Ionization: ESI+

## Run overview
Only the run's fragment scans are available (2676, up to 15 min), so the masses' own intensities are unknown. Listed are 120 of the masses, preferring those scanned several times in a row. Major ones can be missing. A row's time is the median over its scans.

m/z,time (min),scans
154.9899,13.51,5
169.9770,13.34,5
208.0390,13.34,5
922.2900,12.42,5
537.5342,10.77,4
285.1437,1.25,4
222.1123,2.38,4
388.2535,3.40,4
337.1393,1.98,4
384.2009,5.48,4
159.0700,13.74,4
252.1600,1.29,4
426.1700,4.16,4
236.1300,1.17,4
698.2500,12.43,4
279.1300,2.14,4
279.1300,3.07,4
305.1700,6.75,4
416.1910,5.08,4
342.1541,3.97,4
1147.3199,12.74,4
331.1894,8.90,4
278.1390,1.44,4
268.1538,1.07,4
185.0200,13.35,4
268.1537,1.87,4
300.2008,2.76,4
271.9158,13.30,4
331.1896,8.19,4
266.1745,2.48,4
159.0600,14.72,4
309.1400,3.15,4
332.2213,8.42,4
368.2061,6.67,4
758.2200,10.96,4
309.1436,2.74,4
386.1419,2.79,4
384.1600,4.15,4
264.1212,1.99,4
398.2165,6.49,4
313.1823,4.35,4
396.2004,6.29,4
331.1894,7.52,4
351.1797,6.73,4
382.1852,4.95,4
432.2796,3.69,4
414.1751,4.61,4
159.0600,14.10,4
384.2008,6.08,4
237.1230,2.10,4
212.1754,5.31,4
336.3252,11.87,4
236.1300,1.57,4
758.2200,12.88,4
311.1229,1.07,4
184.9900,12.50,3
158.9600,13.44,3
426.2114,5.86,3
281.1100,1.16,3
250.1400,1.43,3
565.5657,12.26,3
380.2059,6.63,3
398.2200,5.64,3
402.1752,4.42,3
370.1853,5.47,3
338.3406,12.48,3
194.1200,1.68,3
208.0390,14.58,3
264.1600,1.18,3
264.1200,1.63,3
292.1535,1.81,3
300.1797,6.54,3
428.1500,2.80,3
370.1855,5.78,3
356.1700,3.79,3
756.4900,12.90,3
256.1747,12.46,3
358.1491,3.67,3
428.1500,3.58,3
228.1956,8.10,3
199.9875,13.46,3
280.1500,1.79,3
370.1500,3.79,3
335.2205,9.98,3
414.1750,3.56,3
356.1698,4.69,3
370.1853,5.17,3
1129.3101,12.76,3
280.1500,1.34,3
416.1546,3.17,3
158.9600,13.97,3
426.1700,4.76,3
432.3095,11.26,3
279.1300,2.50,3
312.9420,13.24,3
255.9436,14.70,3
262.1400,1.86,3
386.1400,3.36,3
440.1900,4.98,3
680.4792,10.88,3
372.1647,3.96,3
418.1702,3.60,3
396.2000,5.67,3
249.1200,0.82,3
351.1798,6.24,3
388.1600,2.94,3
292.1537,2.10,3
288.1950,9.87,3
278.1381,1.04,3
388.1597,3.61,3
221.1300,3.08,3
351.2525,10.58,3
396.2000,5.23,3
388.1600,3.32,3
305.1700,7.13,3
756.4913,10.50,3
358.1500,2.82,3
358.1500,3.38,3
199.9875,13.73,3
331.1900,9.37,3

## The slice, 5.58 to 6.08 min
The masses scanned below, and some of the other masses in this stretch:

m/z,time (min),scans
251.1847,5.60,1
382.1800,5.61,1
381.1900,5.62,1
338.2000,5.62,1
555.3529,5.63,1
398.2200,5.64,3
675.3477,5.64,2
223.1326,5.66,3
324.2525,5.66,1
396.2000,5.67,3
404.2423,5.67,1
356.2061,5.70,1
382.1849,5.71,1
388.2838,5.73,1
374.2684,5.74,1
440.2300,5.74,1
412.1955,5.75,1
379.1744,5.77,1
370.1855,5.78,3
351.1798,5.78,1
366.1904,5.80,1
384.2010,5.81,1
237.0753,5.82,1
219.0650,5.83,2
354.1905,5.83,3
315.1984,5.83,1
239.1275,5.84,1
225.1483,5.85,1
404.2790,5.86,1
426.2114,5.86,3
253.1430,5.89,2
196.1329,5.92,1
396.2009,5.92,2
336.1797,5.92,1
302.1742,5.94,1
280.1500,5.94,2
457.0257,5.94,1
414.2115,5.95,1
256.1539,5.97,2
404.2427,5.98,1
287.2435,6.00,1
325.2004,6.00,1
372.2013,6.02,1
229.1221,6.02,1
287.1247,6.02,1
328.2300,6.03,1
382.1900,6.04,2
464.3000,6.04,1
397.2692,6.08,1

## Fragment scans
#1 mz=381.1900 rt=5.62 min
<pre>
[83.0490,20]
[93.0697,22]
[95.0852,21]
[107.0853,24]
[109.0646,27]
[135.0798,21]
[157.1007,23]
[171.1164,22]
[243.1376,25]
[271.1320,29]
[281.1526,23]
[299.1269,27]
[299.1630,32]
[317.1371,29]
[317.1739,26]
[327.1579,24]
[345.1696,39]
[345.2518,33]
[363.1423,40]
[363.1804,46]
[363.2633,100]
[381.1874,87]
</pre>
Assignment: Mass differences fit H2O to 363.1804, 2 H2O to 345.1696, 3 H2O to 327.1579, CH2O2 + H2O to 317.1739. Low-mass fragments fit 171.1164 C13H15+, 157.1007 C12H13+, 109.0646 C7H9O+, 107.0853 C8H11+, 93.0697 C7H9+. No confident formula. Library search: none.

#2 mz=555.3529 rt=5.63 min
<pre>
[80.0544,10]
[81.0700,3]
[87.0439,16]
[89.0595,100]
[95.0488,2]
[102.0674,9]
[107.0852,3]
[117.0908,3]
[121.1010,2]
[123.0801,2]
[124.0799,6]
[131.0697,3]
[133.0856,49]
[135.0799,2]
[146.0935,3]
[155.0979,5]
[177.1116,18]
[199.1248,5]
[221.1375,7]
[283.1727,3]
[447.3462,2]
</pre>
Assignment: Low-mass fragments fit 89.0595 C4H9O2+, 87.0439 C4H7O2+. Ranked ion formulas (unconfirmed): C30H51O9+, score 0.26. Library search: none.

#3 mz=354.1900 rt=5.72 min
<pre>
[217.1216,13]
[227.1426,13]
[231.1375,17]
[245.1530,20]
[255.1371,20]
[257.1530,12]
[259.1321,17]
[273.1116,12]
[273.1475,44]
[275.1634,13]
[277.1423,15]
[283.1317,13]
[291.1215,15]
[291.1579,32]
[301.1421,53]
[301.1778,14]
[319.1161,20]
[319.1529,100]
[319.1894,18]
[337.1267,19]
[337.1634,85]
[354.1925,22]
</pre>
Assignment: Ion formula C18H28NO6+; adduct and structure open.

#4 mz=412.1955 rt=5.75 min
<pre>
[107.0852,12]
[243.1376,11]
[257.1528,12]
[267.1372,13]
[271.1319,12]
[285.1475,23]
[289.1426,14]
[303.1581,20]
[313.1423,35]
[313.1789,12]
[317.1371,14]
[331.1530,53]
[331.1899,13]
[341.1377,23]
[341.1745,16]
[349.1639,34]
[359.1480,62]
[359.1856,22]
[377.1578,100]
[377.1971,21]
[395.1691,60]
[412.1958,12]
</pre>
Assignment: Ion C20H30NO8+, likely [M+NH4]+ of C20H26O8; structure open.

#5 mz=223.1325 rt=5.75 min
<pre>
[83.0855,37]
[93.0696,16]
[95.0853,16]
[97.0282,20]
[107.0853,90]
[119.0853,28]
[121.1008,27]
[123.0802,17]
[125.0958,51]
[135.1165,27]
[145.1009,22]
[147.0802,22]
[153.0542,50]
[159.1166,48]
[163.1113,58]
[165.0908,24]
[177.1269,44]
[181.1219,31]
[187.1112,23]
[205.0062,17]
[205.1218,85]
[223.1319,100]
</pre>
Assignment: Fragments: 205.1218 C13H17O2+, 163.1113 C11H15O+, 159.1166 C12H15+, 153.0542 C8H9O3+, 125.0958 C8H13O+, 107.0853 C8H11+. Ion formula C13H19O3+; adduct and structure open.

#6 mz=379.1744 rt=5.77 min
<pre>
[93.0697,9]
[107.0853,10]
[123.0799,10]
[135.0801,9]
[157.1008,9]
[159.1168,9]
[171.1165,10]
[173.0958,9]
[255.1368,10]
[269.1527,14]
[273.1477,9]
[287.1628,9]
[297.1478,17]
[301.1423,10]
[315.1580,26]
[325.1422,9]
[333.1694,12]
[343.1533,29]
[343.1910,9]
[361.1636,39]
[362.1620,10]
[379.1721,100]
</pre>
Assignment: Fragment formulas: 361.1636 C20H25O6+, 343.1533 C20H23O5+, 315.1580 C19H23O4+, 297.1478 C19H21O3+. Ion formula C20H27O7+; adduct and structure open.

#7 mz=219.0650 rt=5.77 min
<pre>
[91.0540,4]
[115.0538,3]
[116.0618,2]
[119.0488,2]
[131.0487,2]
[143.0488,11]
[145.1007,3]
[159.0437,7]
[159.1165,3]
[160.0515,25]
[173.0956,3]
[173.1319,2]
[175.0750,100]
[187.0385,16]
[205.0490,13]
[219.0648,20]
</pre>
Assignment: Fragments: 187.0385 C11H7O3+, 175.0750 C11H11O2+. Ion formula C12H11O4+; adduct and structure open.

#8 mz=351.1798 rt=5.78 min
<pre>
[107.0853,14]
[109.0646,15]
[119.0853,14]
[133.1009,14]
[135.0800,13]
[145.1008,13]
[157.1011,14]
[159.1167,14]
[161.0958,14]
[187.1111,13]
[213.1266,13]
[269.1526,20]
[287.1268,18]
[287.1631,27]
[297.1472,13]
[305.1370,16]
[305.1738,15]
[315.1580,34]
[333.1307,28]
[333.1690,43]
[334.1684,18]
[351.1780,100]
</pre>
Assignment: Ion C19H27O6+, likely [M+H]+ of C19H26O6; structure open.

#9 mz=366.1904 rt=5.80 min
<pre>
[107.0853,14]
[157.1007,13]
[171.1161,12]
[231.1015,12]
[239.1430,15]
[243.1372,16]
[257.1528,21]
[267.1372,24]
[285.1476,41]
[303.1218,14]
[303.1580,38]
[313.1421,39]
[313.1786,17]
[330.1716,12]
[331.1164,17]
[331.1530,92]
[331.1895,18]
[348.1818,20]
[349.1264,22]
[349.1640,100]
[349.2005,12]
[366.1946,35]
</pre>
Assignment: Ion formula C19H28NO6+; adduct and structure open.

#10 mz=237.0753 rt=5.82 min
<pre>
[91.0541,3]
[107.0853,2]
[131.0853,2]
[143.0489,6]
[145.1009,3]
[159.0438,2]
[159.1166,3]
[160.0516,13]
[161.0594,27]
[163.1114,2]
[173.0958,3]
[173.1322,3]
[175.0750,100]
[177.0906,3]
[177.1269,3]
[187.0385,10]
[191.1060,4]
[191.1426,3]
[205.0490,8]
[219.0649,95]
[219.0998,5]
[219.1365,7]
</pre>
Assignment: Peaks explained: 219.0649 C12H11O4+, 175.0750 C11H11O2+, 161.0594 C10H9O2+. Ion C12H13O5+, likely [M+H]+ of C12H12O5; structure open.

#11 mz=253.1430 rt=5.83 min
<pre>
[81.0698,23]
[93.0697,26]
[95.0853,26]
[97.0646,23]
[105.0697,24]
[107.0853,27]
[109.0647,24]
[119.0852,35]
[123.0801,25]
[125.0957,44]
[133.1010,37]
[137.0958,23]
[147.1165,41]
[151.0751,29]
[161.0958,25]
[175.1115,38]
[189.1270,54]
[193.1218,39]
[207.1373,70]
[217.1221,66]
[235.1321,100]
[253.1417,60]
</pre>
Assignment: Fragment formulas: 235.1321 C14H19O3+, 207.1373 C13H19O2+. Ion formula C14H21O4+; adduct and structure open.

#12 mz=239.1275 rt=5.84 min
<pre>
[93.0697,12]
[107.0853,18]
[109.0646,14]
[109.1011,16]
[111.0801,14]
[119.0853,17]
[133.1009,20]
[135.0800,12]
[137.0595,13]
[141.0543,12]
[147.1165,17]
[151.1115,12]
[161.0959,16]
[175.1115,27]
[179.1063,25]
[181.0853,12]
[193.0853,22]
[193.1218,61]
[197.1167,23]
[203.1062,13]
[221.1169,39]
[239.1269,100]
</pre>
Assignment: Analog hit: artemisinin | CC1CCC2C(C)C(=O)OC3OC4(C)CCC1C32OO4 | [M+H-H2O]+ | delta -26.0157 | -C2H2. Ion formula C13H19O4+. The formula is firmer than the structure.

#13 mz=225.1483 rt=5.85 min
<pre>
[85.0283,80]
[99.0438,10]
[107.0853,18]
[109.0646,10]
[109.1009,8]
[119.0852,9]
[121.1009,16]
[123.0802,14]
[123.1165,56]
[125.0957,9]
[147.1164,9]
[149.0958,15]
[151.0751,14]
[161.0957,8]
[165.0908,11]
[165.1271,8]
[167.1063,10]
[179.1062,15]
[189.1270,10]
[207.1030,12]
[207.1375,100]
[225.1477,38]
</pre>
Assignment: Fragments: 207.1375 C13H19O2+, 123.1165 C9H15+, 85.0283 C4H5O2+. Ion formula C13H21O3+; adduct and structure open.

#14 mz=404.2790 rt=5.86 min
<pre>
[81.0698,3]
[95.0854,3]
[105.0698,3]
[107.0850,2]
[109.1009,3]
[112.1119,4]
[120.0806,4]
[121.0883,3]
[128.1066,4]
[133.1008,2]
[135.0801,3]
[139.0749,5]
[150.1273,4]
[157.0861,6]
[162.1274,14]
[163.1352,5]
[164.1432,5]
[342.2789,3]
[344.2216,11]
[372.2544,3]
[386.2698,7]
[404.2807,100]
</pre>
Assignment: Assigned ions: 344.2216 C21H30NO3+, 164.1432 C11H18N+, 162.1274 C11H16N+, 157.0861 C8H13O3+. Ion formula C24H38NO4+; adduct and structure open.

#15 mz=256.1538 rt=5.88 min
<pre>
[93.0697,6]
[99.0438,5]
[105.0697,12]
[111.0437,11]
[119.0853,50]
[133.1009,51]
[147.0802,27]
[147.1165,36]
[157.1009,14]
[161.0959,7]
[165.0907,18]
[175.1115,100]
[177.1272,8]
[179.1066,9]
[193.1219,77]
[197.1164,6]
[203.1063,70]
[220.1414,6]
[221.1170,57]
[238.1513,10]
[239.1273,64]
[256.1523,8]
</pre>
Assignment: Assigned product ions: 203.1063 C13H15O2+, 193.1219 C12H17O2+, 175.1115 C12H15O+. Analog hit: Ambrosic acid | C=C(C(=O)O)C1CC2(C)C(=O)CCC23OC1CC3C | [M+NH4]+ | delta -26.0157 | -C2H2. Likely C13H18O4, observed as [M+NH4]+. The formula is firmer than the structure.

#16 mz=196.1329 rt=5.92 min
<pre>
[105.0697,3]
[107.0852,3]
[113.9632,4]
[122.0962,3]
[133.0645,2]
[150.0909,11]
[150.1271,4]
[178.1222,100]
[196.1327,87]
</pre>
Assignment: Ion formula C11H18NO2+; adduct and structure open.

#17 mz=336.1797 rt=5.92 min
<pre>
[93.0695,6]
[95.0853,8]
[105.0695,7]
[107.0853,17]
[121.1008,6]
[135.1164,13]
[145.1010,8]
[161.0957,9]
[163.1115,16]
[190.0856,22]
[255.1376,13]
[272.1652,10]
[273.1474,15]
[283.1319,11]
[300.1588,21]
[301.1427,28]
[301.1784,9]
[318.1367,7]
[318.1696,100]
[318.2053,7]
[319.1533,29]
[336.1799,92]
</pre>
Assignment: Ion formula C18H26NO5+; adduct and structure open.

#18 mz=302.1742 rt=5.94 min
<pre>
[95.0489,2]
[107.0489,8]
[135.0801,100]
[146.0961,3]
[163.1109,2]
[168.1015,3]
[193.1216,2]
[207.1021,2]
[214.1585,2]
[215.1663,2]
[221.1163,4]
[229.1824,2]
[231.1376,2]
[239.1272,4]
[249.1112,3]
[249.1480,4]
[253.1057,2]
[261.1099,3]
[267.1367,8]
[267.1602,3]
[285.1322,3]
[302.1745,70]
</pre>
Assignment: Ion C18H24NO3+, likely [M+NH4]+ of C18H20O3; structure open. Class: Benzene and substituted derivatives.

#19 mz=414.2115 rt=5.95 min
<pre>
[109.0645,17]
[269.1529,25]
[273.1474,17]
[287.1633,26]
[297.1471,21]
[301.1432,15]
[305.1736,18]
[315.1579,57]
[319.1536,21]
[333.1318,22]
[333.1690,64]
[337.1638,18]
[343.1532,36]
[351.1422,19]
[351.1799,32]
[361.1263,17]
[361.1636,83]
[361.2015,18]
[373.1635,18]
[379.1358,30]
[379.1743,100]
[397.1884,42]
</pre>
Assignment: Ion C20H32NO8+, likely [M+NH4]+ of C20H28O8; structure open.

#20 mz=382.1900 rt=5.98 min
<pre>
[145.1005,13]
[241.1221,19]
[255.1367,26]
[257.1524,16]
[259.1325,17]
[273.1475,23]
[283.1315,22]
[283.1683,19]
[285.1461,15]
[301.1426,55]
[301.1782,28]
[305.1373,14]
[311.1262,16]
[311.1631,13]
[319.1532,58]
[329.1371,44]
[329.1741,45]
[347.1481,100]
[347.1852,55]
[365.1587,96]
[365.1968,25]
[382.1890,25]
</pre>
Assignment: Reads as metal adduct ion.

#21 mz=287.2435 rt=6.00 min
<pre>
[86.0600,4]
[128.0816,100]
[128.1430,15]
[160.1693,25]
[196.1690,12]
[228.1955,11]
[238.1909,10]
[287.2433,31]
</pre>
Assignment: Ion C14H31N4O2+, likely [M+H]+ of C14H30N4O2; structure open.

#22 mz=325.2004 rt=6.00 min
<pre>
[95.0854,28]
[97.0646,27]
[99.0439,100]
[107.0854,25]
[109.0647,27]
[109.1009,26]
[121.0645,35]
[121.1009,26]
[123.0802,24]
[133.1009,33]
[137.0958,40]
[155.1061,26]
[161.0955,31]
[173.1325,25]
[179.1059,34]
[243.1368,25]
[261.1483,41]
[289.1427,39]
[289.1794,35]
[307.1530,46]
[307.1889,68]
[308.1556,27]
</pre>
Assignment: Appears at about the same time as scan 21, and together they fit one molecule, C14H30N4O2, as [M+H]+ there and [M+K]+ here. From this scan alone: Mass differences fit H2O to 307.1889, 2 H2O to 289.1794. Fragments: 307.1889 C18H27O4+, 261.1483 C16H21O3+, 99.0439 C5H7O2+. Ion C18H29O5+, likely [M+H]+ of C18H28O5; structure open.

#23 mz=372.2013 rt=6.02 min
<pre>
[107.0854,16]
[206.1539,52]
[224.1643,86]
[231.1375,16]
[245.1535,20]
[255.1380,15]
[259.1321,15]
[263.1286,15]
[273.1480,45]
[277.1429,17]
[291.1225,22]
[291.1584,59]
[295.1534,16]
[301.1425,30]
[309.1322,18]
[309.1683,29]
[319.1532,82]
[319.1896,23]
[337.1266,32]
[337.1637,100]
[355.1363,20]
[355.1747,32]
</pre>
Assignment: Ion formula C18H30NO7+; adduct and structure open.

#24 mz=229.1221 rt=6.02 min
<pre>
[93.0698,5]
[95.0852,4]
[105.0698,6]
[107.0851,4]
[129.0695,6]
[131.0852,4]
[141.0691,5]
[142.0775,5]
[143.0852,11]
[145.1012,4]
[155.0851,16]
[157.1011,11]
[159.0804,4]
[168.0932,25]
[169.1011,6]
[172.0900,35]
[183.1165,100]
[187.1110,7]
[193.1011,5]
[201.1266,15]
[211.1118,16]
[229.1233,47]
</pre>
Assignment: Ion formula C15H17O2+; adduct and structure open.

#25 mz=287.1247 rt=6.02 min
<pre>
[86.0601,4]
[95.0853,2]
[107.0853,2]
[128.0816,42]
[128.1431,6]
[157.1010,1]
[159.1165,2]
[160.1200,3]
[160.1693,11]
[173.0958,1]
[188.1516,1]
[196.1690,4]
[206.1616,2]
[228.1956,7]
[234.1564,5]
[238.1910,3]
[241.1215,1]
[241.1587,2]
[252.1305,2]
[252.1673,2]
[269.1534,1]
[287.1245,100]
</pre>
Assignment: Assigned ions: 159.1165 C12H15+, 95.0853 C7H11+. Best ion formula, uncertain: C15H20NaO4+.

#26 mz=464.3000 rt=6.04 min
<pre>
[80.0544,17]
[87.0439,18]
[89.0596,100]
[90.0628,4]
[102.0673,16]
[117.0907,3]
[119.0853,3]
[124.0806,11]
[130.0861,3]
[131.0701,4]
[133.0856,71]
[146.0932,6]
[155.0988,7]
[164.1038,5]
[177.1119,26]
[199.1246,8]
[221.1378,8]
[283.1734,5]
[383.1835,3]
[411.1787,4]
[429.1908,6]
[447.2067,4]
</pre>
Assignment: Best ion formula, uncertain: C26H42NO6+. This scan alone may not settle the call.

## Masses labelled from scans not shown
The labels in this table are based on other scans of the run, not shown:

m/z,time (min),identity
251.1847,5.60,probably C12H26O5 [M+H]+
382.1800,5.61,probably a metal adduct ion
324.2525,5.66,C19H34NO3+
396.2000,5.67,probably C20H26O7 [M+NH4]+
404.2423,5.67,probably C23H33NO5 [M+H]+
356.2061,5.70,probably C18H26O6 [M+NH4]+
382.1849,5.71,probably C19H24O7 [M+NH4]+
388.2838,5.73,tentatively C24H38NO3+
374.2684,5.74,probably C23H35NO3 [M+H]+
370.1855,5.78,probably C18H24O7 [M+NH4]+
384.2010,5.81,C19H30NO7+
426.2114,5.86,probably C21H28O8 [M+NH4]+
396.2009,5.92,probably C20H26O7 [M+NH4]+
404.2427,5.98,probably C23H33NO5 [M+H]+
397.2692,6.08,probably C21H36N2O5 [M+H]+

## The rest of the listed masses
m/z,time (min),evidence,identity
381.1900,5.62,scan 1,unassigned
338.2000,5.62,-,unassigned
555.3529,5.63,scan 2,unassigned
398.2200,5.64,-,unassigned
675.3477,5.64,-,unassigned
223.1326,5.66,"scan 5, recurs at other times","C13H19O3+ (perhaps background, or a peak's tail)"
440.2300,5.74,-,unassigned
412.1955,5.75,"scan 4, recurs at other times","probably C20H26O8 [M+NH4]+ (perhaps background, or a peak's tail)"
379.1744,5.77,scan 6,C20H27O7+
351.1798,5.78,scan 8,probably C19H26O6 [M+H]+
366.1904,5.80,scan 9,C19H28NO6+
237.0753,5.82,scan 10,probably C12H12O5 [M+H]+
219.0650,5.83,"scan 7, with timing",probably [M+H-H2O]+ of the molecule that gives 237.0753 (C12H12O5)
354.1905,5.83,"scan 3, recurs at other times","C18H28NO6+ (perhaps background, or a peak's tail)"
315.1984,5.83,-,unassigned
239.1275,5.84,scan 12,C13H19O4+
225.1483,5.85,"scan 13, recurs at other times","C13H21O3+ (perhaps background, or a peak's tail)"
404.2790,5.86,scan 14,C24H38NO4+
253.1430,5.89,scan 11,C14H21O4+
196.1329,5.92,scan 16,C11H18NO2+
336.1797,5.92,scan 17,C18H26NO5+
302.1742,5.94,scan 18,probably C18H20O3 [M+NH4]+
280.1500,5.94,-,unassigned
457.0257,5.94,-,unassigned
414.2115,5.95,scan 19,probably C20H28O8 [M+NH4]+
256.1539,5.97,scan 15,probably C13H18O4 [M+NH4]+
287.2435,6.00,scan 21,probably C14H30N4O2 [M+H]+
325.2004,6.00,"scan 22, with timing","probably C18H28O5 [M+H]+, though it may just be [M+K]+ of the molecule that gives 287.2435 (C14H30N4O2)"
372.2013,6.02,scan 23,C18H30NO7+
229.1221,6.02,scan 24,C15H17O2+
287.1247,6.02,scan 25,tentatively C15H20NaO4+
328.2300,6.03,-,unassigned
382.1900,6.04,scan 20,probably a metal adduct ion
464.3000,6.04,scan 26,tentatively C26H42NO6+

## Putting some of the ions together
- At 5.82 min, 2 masses probably come from one molecule, C12H12O5: 237.0753 [M+H]+ and 219.0650 [M+H-H2O]+.